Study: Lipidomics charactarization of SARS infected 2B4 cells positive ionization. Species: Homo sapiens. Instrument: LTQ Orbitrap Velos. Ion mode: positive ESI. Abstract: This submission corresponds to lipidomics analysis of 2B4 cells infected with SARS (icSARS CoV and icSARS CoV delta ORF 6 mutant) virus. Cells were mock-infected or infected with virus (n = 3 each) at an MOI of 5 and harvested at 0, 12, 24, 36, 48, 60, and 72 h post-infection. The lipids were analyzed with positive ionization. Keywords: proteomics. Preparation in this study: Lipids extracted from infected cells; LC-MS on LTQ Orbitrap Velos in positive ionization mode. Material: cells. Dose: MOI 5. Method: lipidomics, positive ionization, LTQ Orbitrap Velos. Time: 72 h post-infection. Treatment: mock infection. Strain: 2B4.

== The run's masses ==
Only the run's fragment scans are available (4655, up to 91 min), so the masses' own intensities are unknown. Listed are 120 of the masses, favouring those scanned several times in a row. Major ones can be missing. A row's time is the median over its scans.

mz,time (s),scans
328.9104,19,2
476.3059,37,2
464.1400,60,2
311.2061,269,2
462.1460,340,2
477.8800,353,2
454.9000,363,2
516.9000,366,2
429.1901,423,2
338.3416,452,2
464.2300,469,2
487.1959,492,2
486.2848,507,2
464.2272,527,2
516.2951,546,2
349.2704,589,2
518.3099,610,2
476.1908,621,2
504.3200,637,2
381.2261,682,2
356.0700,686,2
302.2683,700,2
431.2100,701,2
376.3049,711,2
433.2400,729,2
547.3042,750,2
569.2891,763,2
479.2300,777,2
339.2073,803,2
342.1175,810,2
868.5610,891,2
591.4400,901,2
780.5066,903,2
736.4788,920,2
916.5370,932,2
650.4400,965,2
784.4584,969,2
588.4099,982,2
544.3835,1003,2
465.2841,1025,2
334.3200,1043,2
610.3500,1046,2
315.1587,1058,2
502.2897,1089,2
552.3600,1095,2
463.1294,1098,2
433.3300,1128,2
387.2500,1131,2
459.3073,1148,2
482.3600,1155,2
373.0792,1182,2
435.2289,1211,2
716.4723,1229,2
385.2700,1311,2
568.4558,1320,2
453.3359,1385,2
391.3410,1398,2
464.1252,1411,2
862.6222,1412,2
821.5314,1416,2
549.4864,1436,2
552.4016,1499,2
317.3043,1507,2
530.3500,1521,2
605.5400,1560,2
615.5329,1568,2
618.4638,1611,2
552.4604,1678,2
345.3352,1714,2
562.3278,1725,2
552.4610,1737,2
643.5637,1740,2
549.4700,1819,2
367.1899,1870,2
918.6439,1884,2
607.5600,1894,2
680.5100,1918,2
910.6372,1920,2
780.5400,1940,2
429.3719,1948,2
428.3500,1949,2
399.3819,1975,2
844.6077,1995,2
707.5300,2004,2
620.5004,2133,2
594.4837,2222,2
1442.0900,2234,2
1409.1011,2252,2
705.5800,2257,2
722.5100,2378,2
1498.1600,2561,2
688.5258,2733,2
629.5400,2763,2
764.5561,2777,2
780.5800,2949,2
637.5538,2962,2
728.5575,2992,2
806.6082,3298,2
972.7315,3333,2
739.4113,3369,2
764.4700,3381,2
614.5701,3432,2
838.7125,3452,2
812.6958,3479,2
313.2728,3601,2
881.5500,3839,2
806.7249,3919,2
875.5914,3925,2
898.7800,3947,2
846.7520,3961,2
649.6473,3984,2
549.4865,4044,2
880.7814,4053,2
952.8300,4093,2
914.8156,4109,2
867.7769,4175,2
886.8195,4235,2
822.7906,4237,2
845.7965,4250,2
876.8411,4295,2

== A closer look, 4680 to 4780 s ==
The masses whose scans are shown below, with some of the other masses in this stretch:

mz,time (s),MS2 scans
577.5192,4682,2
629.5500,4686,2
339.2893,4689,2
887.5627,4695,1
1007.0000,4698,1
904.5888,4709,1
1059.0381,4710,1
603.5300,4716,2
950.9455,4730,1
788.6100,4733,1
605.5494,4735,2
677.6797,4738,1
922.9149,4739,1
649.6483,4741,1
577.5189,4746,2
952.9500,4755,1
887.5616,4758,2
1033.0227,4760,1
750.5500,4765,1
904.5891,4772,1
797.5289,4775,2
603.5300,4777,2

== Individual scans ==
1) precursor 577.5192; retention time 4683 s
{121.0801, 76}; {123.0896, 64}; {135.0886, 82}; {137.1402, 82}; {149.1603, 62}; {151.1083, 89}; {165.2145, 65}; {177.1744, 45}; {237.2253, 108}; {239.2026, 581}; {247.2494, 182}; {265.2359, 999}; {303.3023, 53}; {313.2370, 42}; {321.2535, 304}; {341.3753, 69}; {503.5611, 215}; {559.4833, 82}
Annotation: The ion is C37H69O4+. This scan alone may not settle the call.

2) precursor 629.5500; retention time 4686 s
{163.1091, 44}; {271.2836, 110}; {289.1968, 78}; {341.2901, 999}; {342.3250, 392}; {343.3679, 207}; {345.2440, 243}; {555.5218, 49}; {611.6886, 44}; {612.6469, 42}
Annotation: Ion formula probably C41H73O4+. Much of the strong signal is not assigned to this ion.

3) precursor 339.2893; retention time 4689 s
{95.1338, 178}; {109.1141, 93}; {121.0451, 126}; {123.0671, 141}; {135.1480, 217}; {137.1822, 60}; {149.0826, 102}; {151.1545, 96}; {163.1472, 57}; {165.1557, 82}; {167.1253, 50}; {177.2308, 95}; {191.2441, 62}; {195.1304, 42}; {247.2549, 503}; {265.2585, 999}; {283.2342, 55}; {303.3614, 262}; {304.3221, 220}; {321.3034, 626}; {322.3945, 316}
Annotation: Ion formula probably C21H39O3+. This scan alone may not settle the call. Much of the strong signal is not assigned to this ion.

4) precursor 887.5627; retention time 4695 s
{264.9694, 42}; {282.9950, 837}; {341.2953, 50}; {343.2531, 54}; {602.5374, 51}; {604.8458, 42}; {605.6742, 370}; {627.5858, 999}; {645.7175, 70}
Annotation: A weak lead: PI 38:4, C47H83O13P, [M+H]+. This scan alone may not settle the call.

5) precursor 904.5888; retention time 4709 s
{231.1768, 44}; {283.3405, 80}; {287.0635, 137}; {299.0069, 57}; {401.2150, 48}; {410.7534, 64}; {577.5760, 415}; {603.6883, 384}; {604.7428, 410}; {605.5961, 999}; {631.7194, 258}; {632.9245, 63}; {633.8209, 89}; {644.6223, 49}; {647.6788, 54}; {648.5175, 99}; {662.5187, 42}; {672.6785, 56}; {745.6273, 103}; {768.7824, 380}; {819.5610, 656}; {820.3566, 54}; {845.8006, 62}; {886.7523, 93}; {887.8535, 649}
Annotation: Ion formula probably C47H87NO13P+. This scan alone may not settle the call.

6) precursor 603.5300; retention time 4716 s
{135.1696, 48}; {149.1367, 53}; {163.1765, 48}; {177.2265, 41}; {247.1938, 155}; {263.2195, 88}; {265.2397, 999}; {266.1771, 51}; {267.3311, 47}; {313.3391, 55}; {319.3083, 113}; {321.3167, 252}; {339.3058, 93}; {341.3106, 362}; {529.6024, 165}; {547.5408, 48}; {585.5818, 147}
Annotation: Ion formula probably C39H71O4+. This scan alone may not settle the call. Much of the strong signal is not assigned to this ion.

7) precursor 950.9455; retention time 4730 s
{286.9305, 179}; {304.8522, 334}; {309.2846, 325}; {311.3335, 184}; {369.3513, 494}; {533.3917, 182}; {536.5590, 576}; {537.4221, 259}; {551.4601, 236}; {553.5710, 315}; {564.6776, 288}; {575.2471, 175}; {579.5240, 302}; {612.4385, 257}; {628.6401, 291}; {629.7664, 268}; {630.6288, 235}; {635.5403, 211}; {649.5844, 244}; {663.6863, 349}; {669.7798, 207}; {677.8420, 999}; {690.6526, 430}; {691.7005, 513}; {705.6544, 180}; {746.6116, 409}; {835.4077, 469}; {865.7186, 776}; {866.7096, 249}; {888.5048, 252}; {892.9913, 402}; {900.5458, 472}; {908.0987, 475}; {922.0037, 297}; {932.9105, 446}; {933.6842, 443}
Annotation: Ion formula probably C61H124NO5+. This scan alone may not settle the call. Much of the strong signal is not assigned to this ion.

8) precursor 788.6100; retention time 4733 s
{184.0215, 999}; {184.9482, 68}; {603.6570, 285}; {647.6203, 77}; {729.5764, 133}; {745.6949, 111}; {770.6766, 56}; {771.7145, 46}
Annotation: Ion formula probably C44H87NO8P+. This scan alone may not settle the call.

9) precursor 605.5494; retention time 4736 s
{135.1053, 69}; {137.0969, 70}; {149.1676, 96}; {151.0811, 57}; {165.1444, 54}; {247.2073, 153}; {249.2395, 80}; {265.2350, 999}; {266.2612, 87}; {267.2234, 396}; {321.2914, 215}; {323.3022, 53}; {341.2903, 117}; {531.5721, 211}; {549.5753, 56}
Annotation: The ion is C39H73O4+. This scan alone may not settle the call. Much of the strong signal is not assigned to this ion.

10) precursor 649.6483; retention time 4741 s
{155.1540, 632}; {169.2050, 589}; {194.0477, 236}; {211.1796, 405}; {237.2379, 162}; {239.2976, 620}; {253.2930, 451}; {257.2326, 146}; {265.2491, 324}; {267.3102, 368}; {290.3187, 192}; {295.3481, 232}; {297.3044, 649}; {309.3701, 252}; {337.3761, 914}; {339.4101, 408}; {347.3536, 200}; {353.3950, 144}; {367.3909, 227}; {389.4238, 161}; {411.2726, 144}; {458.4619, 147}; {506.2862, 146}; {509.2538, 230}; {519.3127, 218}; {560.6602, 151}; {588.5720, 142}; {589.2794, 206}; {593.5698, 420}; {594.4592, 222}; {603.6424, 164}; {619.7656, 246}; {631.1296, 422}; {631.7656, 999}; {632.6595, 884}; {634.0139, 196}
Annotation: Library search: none. Formula: undetermined. Neutral losses: CH2O2 to 603.6424. Low-mass fragments fit 155.1540 C9H19N2+.

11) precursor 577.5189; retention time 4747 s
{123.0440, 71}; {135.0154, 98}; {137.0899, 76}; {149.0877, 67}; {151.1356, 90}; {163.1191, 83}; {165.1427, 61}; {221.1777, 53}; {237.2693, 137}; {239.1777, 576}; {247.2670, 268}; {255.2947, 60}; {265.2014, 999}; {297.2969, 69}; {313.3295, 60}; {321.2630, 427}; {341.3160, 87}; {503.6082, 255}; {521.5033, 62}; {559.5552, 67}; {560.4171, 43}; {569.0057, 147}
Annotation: The ion is C37H69O4+. This scan alone may not settle the call. Much of the strong signal is not assigned to this ion.

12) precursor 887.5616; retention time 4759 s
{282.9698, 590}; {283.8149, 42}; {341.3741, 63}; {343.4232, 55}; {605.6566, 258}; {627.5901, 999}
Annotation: C45H85NaO13P+; most likely C45H85O13P as [M+Na]+. No structure assigned. Class: Glycerophospholipids. This scan alone may not settle the call.
Peak assignments:
  m/z 627.5901 C39H79O5+

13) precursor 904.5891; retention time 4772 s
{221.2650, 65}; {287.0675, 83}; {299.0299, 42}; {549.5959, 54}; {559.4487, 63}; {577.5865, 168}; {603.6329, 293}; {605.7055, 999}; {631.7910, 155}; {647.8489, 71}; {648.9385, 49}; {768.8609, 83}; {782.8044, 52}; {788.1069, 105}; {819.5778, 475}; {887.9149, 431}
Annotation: Ion formula probably C47H87NO13P+. Much of the strong signal is not assigned to this ion.

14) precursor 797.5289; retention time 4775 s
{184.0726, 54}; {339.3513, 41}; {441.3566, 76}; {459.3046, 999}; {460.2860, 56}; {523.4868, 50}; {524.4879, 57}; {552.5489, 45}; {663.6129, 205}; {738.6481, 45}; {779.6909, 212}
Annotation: Ion formula probably C42H79NaO10P+. This scan alone may not settle the call.

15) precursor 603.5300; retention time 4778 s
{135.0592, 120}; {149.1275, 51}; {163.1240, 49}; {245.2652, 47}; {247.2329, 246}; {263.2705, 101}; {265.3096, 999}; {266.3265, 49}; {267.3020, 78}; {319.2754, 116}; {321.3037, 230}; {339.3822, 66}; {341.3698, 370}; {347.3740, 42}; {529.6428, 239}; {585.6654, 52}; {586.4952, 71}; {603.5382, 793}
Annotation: The ion is C39H71O4+. This scan alone may not settle the call. Much of the strong signal is not assigned to this ion.

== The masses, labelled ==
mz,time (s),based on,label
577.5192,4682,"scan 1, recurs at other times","probably C37H69O4+ (perhaps background, or a peak's tail)"
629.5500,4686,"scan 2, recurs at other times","tentatively C41H73O4+ (the spectrum may be mixed) (perhaps background, or a peak's tail)"
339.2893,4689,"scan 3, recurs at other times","tentatively C21H39O3+ (the spectrum may be mixed) (perhaps background, or a peak's tail)"
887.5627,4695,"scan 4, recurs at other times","tentatively PI 38:4, C47H83O13P [M+H]+ (perhaps background, or a peak's tail)"
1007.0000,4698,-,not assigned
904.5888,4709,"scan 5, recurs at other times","tentatively C47H87NO13P+ (perhaps background, or a peak's tail)"
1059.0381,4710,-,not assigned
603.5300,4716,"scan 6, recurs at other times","tentatively C39H71O4+ (the spectrum may be mixed) (perhaps background, or a peak's tail)"
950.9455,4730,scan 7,tentatively C61H124NO5+ (the spectrum may be mixed)
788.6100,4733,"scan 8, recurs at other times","tentatively C44H87NO8P+ (perhaps background, or a peak's tail)"
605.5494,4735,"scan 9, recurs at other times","probably C39H73O4+ (the spectrum may be mixed) (perhaps background, or a peak's tail)"
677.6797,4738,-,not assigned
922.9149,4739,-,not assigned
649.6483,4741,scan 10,not assigned
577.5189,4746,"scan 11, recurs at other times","probably C37H69O4+ (the spectrum may be mixed) (perhaps background, or a peak's tail)"
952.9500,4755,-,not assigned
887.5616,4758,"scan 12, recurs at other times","probably C45H85O13P [M+Na]+ (perhaps background, or a peak's tail)"
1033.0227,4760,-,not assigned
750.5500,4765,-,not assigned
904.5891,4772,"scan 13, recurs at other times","tentatively C47H87NO13P+ (the spectrum may be mixed) (perhaps background, or a peak's tail)"
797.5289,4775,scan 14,tentatively C42H79NaO10P+
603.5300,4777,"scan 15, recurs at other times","probably C39H71O4+ (the spectrum may be mixed) (perhaps background, or a peak's tail)"